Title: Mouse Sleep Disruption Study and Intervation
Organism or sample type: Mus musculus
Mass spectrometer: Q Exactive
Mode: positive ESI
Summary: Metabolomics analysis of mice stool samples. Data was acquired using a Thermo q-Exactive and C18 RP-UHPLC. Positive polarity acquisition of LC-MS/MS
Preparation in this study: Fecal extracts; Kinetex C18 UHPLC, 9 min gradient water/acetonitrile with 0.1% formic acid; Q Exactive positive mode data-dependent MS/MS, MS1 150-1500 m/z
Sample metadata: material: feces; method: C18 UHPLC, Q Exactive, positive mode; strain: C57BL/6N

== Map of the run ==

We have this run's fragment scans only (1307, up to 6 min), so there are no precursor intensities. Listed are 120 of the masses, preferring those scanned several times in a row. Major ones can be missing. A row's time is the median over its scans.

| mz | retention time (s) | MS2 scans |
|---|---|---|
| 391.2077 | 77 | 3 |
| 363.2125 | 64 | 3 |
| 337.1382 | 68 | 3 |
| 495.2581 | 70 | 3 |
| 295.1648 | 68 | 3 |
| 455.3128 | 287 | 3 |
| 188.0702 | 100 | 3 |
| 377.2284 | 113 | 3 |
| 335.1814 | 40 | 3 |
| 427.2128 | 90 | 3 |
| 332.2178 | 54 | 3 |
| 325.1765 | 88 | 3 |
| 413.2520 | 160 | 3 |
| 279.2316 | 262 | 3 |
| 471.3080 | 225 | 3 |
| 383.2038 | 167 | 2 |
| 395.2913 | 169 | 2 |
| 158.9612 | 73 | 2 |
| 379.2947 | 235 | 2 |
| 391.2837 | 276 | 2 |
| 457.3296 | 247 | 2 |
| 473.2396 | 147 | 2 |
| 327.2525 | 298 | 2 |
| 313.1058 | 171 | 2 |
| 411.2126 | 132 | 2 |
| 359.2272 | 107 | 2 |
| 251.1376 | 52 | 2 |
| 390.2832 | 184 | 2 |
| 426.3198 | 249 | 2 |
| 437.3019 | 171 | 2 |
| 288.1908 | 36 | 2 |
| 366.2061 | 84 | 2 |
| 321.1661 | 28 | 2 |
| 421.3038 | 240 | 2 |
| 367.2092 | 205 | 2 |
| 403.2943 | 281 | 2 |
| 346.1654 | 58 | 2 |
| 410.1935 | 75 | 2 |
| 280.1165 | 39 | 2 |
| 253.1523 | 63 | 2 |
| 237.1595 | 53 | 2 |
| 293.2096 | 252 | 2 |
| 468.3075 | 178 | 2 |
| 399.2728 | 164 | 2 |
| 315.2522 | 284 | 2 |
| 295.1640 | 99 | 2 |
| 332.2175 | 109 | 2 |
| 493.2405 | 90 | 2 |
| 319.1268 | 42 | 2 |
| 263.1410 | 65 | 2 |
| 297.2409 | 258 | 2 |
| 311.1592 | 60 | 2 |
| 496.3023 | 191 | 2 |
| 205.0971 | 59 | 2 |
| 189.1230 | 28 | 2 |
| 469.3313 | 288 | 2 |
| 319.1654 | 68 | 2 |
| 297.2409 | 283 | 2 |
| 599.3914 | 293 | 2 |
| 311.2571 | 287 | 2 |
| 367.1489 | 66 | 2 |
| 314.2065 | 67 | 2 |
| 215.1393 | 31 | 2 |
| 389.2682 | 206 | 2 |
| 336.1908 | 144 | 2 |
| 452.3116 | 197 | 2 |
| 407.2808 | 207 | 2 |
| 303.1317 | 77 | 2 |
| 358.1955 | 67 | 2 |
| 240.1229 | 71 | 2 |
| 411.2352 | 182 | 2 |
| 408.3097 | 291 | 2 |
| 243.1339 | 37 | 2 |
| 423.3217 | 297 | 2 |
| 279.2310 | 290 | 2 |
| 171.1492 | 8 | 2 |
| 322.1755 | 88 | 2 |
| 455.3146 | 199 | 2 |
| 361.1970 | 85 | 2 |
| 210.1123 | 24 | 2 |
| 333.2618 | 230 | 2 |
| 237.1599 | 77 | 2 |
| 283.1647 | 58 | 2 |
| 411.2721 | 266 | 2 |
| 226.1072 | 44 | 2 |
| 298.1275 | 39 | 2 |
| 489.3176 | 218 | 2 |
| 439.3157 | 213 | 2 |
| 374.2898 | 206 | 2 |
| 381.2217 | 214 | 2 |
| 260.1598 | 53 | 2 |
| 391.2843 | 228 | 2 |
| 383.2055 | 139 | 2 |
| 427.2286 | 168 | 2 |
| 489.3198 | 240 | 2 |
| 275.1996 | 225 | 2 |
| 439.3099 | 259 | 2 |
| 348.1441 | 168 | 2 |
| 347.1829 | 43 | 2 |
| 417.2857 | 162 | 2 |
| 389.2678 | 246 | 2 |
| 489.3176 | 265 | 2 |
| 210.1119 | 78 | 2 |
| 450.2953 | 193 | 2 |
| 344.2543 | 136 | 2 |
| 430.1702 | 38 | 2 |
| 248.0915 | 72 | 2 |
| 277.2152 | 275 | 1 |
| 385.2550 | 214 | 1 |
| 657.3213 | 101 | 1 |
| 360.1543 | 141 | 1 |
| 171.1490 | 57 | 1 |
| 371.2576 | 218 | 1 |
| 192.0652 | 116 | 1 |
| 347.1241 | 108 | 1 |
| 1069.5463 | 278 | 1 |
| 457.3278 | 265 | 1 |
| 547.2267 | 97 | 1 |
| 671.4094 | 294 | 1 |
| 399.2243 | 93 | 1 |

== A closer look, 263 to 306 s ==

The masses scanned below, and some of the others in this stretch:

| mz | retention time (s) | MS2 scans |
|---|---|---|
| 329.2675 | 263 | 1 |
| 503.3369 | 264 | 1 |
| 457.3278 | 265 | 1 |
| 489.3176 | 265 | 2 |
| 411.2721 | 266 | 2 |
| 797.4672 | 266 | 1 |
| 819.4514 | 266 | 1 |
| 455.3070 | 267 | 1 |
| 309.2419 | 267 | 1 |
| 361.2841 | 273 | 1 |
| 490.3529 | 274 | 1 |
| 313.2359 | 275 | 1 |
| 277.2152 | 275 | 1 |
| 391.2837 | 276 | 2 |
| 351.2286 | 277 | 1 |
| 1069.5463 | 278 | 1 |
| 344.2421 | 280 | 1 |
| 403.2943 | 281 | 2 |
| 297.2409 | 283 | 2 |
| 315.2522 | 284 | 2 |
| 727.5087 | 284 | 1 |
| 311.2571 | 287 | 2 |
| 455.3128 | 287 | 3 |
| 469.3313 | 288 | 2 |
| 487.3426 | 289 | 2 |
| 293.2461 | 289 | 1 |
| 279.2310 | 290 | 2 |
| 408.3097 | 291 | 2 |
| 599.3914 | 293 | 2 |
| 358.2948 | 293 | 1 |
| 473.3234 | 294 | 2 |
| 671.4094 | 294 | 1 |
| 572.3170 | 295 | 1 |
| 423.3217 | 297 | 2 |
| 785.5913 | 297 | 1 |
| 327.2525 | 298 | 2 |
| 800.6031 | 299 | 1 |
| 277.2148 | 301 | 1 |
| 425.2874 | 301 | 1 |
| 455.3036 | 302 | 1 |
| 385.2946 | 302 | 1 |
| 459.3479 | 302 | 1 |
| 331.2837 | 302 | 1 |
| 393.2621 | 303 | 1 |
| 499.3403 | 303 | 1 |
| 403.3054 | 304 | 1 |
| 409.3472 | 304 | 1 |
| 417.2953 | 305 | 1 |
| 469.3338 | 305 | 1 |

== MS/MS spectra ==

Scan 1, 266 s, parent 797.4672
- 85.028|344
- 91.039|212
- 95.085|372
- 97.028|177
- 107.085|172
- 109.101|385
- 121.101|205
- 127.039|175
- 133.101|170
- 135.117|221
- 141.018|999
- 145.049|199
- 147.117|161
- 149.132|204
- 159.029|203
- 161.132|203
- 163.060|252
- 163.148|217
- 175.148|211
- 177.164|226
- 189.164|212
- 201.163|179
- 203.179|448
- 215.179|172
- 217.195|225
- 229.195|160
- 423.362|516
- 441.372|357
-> [M+H]+ of C42H68O14; a weak lead is Soyasaponin III, CC1(C)CC(O)C2(C)CCC3(C)C(=CCC4C5(C)CCC(OC6OC(C(=O)O)C(O)C(O)C6OC6OC(CO)C(O)C(O)C6O)C(C)(CO)C5CCC43C)C2C1 or something close to it. (p = 0.52).
Structure candidates for C42H68O14 [M+H]+, most likely first: Soyasaponin III, CC1(C)CC(O)C2(C)CCC3(C)C(=CCC4C5(C)CCC(OC6OC(C(=O)O)C(O)C(O)C6OC6OC(CO)C(O)C(O)C6O)C(C)(CO)C5CCC43C)C2C1 (0.29); none of these (0.71)
Peak assignments: 441.372: C30H49O2+; 423.362: C30H47O+; 229.195: C17H25+; 217.195: C16H25+; 215.179: C16H23+; 203.179: C15H23+; 201.163: C15H21+; 189.164: C14H21+; 177.164: C13H21+; 175.148: C13H19+; 163.148: C12H19+; 163.060: C6H11O5+; 161.132: C12H17+; 159.029: C6H7O5+; 149.132: C11H17+; 147.117: C11H15+; 145.049: C6H9O4+; 141.018: C6H5O4+; 135.117: C10H15+; 133.101: C10H13+; 127.039: C6H7O3+; 121.101: C9H13+; 109.101: C8H13+; 107.085: C8H11+; 97.028: C5H5O2+; 95.085: C7H11+; 91.039: C3H7O3+; 85.028: C4H5O2+

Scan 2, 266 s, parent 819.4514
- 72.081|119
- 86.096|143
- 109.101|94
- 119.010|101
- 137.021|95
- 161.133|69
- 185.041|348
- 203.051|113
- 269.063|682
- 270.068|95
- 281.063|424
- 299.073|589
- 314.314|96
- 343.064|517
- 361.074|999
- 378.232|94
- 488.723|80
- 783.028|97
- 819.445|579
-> Appears at about the same time as scan 1, and together they fit one molecule, C42H68O14, as [M+H]+ there and [M+Na]+ here. From this scan alone: By mass alone: 161.133 C12H17+, 109.101 C8H13+, 86.096 C5H12N+, 72.081 C4H10N+.

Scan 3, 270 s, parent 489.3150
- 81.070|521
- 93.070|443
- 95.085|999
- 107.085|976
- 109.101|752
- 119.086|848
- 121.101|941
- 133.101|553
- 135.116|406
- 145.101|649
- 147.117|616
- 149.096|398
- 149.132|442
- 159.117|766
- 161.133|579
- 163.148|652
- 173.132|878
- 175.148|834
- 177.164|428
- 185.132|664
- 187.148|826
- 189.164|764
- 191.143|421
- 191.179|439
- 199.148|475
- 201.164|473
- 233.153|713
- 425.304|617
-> Ranked ion formulas (unconfirmed): C24H45N2O8+ 0.12. By mass alone: 173.132 C13H17+, 163.148 C12H19+, 161.133 C12H17+, 159.117 C12H15+, 149.132 C11H17+, 147.117 C11H15+, 145.101 C11H13+, 135.116 C10H15+, 133.101 C10H13+, 121.101 C9H13+, 119.086 C9H11+, 109.101 C8H13+, 107.085 C8H11+, 95.085 C7H11+, 93.070 C7H9+, 81.070 C6H9+.

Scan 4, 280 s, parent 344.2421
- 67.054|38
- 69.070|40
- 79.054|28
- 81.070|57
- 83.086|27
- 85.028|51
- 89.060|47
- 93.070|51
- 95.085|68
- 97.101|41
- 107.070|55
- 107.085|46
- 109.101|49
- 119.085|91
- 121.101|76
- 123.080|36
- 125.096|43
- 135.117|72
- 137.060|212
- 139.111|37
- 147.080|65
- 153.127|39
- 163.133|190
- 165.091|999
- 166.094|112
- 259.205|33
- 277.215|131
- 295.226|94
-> Ion C18H34NO5+, likely [M+NH4]+ of C18H30O5; structure open. (p = 0.88).
Peak assignments: 165.091: C10H13O2+; 163.133: C8H19O3+ loss of C10H15NO2; 147.080: C10H11O+; 137.060: C8H9O2+; 135.117: C10H15+; 125.096: C8H13O+; 121.101: C9H13+; 119.085: C9H11+; 109.101: C8H13+; 107.085: C8H11+; 107.070: C4H11O3+; 97.101: C7H13+; 95.085: C7H11+; 93.070: C7H9+; 85.028: C4H5O2+; 81.070: C6H9+

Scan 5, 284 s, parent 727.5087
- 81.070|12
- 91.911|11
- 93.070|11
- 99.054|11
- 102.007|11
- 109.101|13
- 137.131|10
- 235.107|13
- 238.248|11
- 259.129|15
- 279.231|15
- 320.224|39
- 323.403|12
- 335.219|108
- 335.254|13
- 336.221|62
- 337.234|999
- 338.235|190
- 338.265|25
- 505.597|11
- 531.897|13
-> Best ion formula, uncertain: C42H72NaO8+. (p = 0.65).
Peak assignments: 337.234: C18H34NaO4+

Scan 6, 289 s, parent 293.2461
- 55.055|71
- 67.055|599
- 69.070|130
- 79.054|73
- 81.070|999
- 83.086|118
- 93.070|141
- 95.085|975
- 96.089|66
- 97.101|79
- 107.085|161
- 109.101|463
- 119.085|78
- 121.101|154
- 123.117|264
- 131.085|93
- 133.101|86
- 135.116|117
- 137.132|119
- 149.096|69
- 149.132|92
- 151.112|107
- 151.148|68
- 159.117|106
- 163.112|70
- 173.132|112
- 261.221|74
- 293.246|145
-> A weak lead: FA 18:3 methyl ester, C19H32O2, [M+H]+. (p = 0.59).
Peak assignments: 293.246: precursor; 261.221: C18H29O+ loss of CH4O; 163.112: C11H15O+ loss of C8H18O; 159.117: C12H15+; 151.148: C11H19+ loss of C8H14O2; 151.112: C10H15O+ loss of C9H18O; 149.132: C11H17+ loss of C8H16O2; 149.096: C10H13O+ loss of C9H20O; 137.132: C10H17+ loss of C9H16O2; 135.116: C10H15+ loss of C9H18O2; 133.101: C10H13+ loss of C9H20O2; 131.085: C10H11+; 123.117: C9H15+ loss of C10H18O2; 121.101: C9H13+ loss of C10H20O2; 119.085: C9H11+ loss of C10H22O2; 109.101: C8H13+ loss of C11H20O2; 107.085: C8H11+ loss of C11H22O2; 97.101: C7H13+ loss of C12H20O2; 95.085: C7H11+ loss of C12H22O2; 93.070: C7H9+; 83.086: C6H11+; 81.070: C6H9+; 79.054: C6H7+; 69.070: C5H9+; 67.055: C5H7+; 55.055: C4H7+

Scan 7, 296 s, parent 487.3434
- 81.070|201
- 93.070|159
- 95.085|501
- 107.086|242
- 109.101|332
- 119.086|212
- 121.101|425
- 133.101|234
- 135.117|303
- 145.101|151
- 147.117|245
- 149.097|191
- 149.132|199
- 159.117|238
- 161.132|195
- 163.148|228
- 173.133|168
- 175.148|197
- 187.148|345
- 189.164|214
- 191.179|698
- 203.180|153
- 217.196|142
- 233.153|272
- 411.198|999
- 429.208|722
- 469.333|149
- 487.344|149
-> Ion C30H47O5+, likely [M+H]+ of C30H46O5; structure open. (p = 0.94). Likely class: Prenol lipids.
Structure candidates for C30H46O5 [M+H]+, most likely first: CC1(C(=O)O)CCC2(C(=O)O)CCC3(C)C(=CCC4C5(C)CCC(O)C(C)(C)C5CCC43C)C2C1 (0.21); none of these (0.79)
Peak assignments: 487.344: precursor; 469.333: C30H45O4+ loss of H2O; 233.153: C15H21O2+; 217.196: C16H25+; 203.180: C15H23+; 191.179: C14H23+; 189.164: C14H21+; 187.148: C14H19+; 175.148: C13H19+; 173.133: C13H17+; 163.148: C12H19+; 161.132: C12H17+; 159.117: C12H15+; 149.132: C11H17+; 149.097: C10H13O+; 147.117: C11H15+; 145.101: C11H13+; 135.117: C10H15+; 133.101: C10H13+; 121.101: C9H13+; 119.086: C9H11+; 109.101: C8H13+; 107.086: C8H11+; 95.085: C7H11+; 93.070: C7H9+; 81.070: C6H9+

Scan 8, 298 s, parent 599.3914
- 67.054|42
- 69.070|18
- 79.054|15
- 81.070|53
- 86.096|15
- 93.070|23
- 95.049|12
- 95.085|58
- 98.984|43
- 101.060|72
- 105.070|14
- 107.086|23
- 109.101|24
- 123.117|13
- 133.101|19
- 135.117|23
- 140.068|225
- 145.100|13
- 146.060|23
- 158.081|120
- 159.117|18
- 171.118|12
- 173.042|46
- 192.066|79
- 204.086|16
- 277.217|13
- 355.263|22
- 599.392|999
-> Best ion formula, uncertain: C36H55O7+. A better scan would help confirm this.

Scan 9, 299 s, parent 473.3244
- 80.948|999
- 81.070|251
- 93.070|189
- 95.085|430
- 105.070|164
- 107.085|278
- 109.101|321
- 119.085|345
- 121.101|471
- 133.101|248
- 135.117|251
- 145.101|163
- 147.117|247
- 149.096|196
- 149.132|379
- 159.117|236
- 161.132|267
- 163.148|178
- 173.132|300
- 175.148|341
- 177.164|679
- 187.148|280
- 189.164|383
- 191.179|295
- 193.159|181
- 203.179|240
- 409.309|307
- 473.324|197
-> Ion C29H45O5+, likely [M+H]+ of C29H44O5; structure open. (p = 0.97). Likely class: Prenol lipids.
Peak assignments: 473.324: precursor; 409.309: C28H41O2+ loss of CH2O2 + H2O; 203.179: C15H23+; 193.159: C13H21O+; 191.179: C14H23+; 189.164: C14H21+; 187.148: C14H19+; 177.164: C13H21+; 175.148: C13H19+; 173.132: C13H17+; 163.148: C12H19+; 161.132: C12H17+; 159.117: C12H15+; 149.132: C11H17+; 149.096: C10H13O+; 147.117: C11H15+; 145.101: C11H13+; 135.117: C10H15+; 133.101: C10H13+; 121.101: C9H13+; 119.085: C9H11+; 109.101: C8H13+; 107.085: C8H11+; 105.070: C8H9+; 95.085: C7H11+; 93.070: C7H9+; 81.070: C6H9+

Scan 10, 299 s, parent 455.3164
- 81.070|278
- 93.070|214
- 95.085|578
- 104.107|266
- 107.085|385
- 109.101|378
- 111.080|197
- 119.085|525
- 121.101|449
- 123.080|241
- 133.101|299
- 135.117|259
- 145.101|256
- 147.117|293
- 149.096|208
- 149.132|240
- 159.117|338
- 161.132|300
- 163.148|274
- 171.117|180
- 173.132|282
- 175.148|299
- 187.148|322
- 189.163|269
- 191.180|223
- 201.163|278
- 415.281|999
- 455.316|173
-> The ion is C29H43O4+. A better scan would help confirm this. (p = 0.98).
Peak assignments: 455.316: precursor; 415.281: C26H39O4+ loss of C3H4; 201.163: C15H21+; 191.180: C14H23+; 189.163: C14H21+; 187.148: C14H19+; 175.148: C13H19+; 173.132: C13H17+; 171.117: C13H15+; 163.148: C12H19+; 161.132: C12H17+; 159.117: C12H15+; 149.132: C11H17+; 149.096: C10H13O+; 147.117: C11H15+; 145.101: C11H13+; 135.117: C10H15+; 133.101: C10H13+; 123.080: C8H11O+; 121.101: C9H13+; 119.085: C9H11+; 111.080: C7H11O+; 109.101: C8H13+; 107.085: C8H11+; 95.085: C7H11+; 93.070: C7H9+; 81.070: C6H9+

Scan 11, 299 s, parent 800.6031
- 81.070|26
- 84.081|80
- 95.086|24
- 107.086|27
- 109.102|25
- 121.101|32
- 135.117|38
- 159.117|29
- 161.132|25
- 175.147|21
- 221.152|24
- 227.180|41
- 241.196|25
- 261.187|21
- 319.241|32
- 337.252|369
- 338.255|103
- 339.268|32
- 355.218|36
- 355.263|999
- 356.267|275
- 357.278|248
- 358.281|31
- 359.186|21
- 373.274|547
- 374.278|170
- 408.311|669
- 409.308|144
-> Best ion formula, uncertain: C48H82NO8+. This ion alone may not settle the call. (p = 0.72).
Peak assignments: 409.308: C28H41O2+; 408.311: C24H42NO4+; 373.274: C24H37O3+; 357.278: C24H37O2+; 355.263: C24H35O2+; 337.252: C24H33O+; 227.180: C17H23+

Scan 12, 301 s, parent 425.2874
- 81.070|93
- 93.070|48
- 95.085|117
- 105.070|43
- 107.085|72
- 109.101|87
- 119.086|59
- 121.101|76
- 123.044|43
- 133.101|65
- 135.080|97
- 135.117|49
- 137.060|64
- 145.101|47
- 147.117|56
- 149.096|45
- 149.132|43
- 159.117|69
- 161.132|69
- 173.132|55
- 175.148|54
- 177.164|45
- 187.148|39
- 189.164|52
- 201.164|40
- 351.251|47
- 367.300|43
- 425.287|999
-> Best ion formula, uncertain: C22H42NaO6+. This ion alone may not settle the call. (p = 0.73).
Peak assignments: 425.287: precursor; 201.164: C15H21+; 189.164: C14H21+; 187.148: C14H19+; 177.164: C13H21+; 175.148: C13H19+; 173.132: C13H17+; 161.132: C12H17+; 159.117: C12H15+; 149.132: C11H17+; 149.096: C10H13O+; 147.117: C11H15+; 145.101: C11H13+; 137.060: C8H9O2+; 135.117: C10H15+; 135.080: C9H11O+; 133.101: C10H13+; 123.044: C7H7O2+; 121.101: C9H13+; 119.086: C9H11+; 109.101: C8H13+; 107.085: C8H11+; 105.070: C8H9+; 95.085: C7H11+; 93.070: C7H9+; 81.070: C6H9+

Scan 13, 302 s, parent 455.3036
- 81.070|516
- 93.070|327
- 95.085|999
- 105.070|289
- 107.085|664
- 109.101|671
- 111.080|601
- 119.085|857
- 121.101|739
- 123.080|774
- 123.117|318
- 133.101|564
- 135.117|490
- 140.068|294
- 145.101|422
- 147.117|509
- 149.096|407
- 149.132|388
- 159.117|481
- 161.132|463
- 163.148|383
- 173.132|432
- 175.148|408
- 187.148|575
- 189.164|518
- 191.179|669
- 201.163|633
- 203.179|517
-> Ranked ion formulas (unconfirmed): C31H39N2O+ 0.37. By mass alone: 173.132 C13H17+, 163.148 C12H19+, 161.132 C12H17+, 159.117 C12H15+, 149.132 C11H17+, 147.117 C11H15+, 145.101 C11H13+, 135.117 C10H15+, 133.101 C10H13+, 123.117 C9H15+, 121.101 C9H13+, 119.085 C9H11+, 109.101 C8H13+, 107.085 C8H11+, 105.070 C8H9+, 95.085 C7H11+, 93.070 C7H9+, 81.070 C6H9+.

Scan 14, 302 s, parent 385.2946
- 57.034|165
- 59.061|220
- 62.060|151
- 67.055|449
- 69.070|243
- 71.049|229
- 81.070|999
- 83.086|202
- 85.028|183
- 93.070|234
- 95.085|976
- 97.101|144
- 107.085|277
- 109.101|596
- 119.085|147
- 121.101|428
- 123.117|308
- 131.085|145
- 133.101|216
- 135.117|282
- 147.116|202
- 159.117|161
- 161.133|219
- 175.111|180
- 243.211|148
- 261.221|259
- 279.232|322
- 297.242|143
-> Best ion formula, uncertain: C22H41O5+. (p = 0.53).
Peak assignments: 297.242: C18H33O3+ loss of C4H8O2; 279.232: C18H31O2+ loss of C4H10O3; 175.111: C12H15O+; 161.133: C12H17+; 159.117: C12H15+; 147.116: C11H15+; 135.117: C10H15+; 133.101: C10H13+; 131.085: C10H11+; 123.117: C9H15+; 121.101: C9H13+; 119.085: C9H11+; 109.101: C8H13+; 107.085: C8H11+; 97.101: C7H13+; 95.085: C7H11+; 93.070: C7H9+; 85.028: C4H5O2+; 83.086: C6H11+; 81.070: C6H9+; 71.049: C4H7O+; 69.070: C5H9+; 67.055: C5H7+; 57.034: C3H5O+

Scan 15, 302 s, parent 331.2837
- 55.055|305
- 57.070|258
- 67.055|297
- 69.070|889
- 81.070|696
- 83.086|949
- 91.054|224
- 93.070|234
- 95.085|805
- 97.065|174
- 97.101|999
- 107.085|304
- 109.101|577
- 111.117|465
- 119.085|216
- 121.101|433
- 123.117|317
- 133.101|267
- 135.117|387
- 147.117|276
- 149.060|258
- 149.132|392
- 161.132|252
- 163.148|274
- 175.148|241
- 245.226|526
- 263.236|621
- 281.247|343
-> Ion C19H39O4+, likely [M+H]+ of C19H38O4; structure open. (p = 1.00). Likely class: Fatty Acyls.
Structure candidates for C19H38O4 [M+H]+, most likely first: methyl 9,18-dihydroxyoctadecanoate, COC(=O)CCCCCCCC(O)CCCCCCCCCO (0.18); methyl 10,18-dihydroxyoctadecanoate, COC(=O)CCCCCCCCC(O)CCCCCCCCO (0.16); methyl 9,10-dihydroxyoctadecanoate, CCCCCCCCC(O)C(O)CCCCCCCC(=O)OC (0.04); none of these (0.62)
Peak assignments: 281.247: C18H33O2+; 263.236: C18H31O+; 245.226: C18H29+; 175.148: C13H19+; 163.148: C12H19+; 161.132: C12H17+; 149.132: C11H17+; 147.117: C11H15+; 135.117: C10H15+; 133.101: C10H13+; 123.117: C9H15+; 121.101: C9H13+; 119.085: C9H11+; 111.117: C8H15+; 109.101: C8H13+; 107.085: C8H11+; 97.101: C7H13+; 97.065: C6H9O+; 95.085: C7H11+; 93.070: C7H9+; 91.054: C7H7+; 83.086: C6H11+; 81.070: C6H9+; 69.070: C5H9+; 67.055: C5H7+; 57.070: C4H9+; 55.055: C4H7+

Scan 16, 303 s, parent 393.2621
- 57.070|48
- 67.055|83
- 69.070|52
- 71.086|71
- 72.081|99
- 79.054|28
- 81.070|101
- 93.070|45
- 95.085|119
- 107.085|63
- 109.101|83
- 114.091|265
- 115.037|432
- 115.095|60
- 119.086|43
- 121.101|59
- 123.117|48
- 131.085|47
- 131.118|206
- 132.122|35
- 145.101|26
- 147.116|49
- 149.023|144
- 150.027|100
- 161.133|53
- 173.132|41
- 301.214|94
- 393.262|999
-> Ion C21H38NaO5+, likely [M+Na]+ of C21H38O5; structure open. A better scan would help confirm this. (p = 0.74).
Peak assignments: 393.262: precursor; 173.132: C13H17+; 161.133: C12H17+; 147.116: C11H15+; 145.101: C11H13+; 131.085: C10H11+; 123.117: C9H15+; 121.101: C9H13+; 119.086: C9H11+; 115.037: C3H8NaO3+; 109.101: C8H13+; 107.085: C8H11+; 95.085: C7H11+; 93.070: C7H9+; 81.070: C6H9+; 79.054: C6H7+; 71.086: C5H11+; 69.070: C5H9+; 67.055: C5H7+; 57.070: C4H9+

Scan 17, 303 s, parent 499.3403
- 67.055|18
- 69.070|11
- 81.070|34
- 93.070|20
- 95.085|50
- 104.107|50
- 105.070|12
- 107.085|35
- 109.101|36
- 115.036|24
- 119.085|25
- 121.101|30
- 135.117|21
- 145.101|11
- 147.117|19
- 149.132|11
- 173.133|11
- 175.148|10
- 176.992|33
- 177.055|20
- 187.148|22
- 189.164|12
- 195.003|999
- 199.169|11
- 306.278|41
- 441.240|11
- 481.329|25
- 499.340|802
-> Best ion formula, uncertain: C31H47O5+. A better scan would help confirm this. Some main peaks are unassigned, so the spectrum may be mixed.

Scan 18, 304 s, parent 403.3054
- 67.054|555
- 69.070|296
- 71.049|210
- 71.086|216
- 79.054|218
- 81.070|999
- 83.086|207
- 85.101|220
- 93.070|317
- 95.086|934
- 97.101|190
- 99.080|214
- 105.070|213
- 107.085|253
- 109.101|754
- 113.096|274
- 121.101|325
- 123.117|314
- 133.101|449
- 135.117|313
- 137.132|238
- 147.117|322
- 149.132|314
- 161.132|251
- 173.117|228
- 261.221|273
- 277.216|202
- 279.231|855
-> Ion C22H43O6+, likely [M+H]+ of C22H42O6; structure open. (p = 0.78).
Peak assignments: 173.117: C9H17O3+; 161.132: C12H17+; 149.132: C11H17+; 147.117: C11H15+; 137.132: C10H17+; 135.117: C10H15+; 133.101: C10H13+; 123.117: C9H15+; 121.101: C9H13+; 113.096: C7H13O+; 109.101: C8H13+; 107.085: C8H11+; 105.070: C8H9+; 99.080: C6H11O+; 97.101: C7H13+; 95.086: C7H11+; 93.070: C7H9+; 85.101: C6H13+; 83.086: C6H11+; 81.070: C6H9+; 79.054: C6H7+; 71.086: C5H11+; 71.049: C4H7O+; 69.070: C5H9+; 67.054: C5H7+

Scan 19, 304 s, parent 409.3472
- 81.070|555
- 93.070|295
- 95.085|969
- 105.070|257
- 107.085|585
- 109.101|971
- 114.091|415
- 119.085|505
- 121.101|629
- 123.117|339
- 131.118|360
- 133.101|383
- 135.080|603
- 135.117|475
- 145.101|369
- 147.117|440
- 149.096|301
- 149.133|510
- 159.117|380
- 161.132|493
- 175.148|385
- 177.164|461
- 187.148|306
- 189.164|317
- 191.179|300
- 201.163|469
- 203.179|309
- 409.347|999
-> The ion is C29H45O+. A better scan would help confirm this. (p = 0.96).
Peak assignments: 409.347: precursor; 203.179: C15H23+; 201.163: C15H21+; 191.179: C14H23+; 189.164: C14H21+; 187.148: C14H19+; 177.164: C13H21+; 175.148: C13H19+; 161.132: C12H17+; 159.117: C12H15+; 149.133: C11H17+; 149.096: C10H13O+; 147.117: C11H15+; 145.101: C11H13+; 135.117: C10H15+; 135.080: C9H11O+; 133.101: C10H13+; 123.117: C9H15+; 121.101: C9H13+; 119.085: C9H11+; 109.101: C8H13+; 107.085: C8H11+; 105.070: C8H9+; 95.085: C7H11+; 93.070: C7H9+; 81.070: C6H9+

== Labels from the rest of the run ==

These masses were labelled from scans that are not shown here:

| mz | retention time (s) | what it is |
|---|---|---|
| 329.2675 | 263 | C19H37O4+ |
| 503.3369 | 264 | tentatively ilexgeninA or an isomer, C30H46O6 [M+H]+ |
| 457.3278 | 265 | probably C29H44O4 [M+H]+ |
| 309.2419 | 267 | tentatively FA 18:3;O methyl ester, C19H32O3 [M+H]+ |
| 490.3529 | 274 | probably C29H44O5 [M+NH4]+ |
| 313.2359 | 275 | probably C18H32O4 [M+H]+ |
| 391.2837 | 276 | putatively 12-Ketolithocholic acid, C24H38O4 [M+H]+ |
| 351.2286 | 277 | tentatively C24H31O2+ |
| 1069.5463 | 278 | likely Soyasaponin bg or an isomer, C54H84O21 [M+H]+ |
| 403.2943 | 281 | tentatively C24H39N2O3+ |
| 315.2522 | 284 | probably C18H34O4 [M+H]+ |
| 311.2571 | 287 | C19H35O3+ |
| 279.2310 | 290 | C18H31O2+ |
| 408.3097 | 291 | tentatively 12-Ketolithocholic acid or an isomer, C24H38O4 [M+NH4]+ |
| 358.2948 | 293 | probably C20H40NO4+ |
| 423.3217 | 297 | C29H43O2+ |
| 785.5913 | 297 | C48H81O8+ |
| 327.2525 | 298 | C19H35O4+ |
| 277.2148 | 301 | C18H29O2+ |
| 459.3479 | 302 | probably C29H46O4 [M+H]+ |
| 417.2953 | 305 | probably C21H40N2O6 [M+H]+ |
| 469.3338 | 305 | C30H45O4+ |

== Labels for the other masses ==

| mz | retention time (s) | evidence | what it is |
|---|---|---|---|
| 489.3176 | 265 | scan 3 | unlabelled |
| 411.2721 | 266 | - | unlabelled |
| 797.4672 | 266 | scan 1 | tentatively Soyasaponin III or an isomer, C42H68O14 [M+H]+ |
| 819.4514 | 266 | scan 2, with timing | probably [M+Na]+ of the molecule that gives 797.4672 (tentatively Soyasaponin III or an isomer) |
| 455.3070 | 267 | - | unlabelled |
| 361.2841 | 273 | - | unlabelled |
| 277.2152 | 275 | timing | probably [M+H-2H2O]+ of the molecule that gives 313.2359 (C18H32O4) |
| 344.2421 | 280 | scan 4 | probably C18H30O5 [M+NH4]+ |
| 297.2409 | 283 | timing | probably [M+H-H2O]+ of the molecule that gives 315.2522 (C18H34O4) |
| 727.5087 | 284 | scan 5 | tentatively C42H72NaO8+ |
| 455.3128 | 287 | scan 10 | probably C29H43O4+ |
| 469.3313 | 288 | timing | probably [M+H-H2O]+ of the molecule that gives 487.3426 (C30H46O5) |
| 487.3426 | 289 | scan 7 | probably C30H46O5 [M+H]+ |
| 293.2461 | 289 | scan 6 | tentatively FA 18:3 methyl ester, C19H32O2 [M+H]+ |
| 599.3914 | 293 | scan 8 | tentatively C36H55O7+ |
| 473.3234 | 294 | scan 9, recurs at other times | probably C29H44O5 [M+H]+ (perhaps background, or a peak's tail) |
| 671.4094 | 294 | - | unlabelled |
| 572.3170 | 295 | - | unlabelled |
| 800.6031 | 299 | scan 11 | tentatively C48H82NO8+ |
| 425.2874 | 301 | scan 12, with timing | probably [M+Na]+ of the molecule that gives 403.3054 (C22H42O6) |
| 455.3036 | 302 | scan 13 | unlabelled |
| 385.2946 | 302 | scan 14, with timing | probably [M+H-H2O]+ of the molecule that gives 403.3054 (C22H42O6) |
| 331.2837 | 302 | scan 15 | probably C19H38O4 [M+H]+ |
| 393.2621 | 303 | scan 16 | probably C21H38O5 [M+Na]+ |
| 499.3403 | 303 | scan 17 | tentatively C31H47O5+ (the spectrum may be mixed) |
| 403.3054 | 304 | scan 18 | probably C22H42O6 [M+H]+ |
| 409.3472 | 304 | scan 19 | probably C29H45O+ |

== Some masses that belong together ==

- At 266 s, 2 masses probably come from one molecule, tentatively Soyasaponin III or an isomer (C42H68O14): 797.4672 [M+H]+ and 819.4514 [M+Na]+.
- At 275 s, 2 masses probably come from one molecule, C18H32O4: 313.2359 [M+H]+ and 277.2152 [M+H-2H2O]+.
- At 284 s, 2 masses probably come from one molecule, C18H34O4: 315.2522 [M+H]+ and 297.2409 [M+H-H2O]+.
- At 289 s, 2 masses probably come from one molecule, C30H46O5: 487.3426 [M+H]+ and 469.3313 [M+H-H2O]+.
- At 304 s, 3 masses probably come from one molecule, C22H42O6: 403.3054 [M+H]+, 425.2874 [M+Na]+ and 385.2946 [M+H-H2O]+.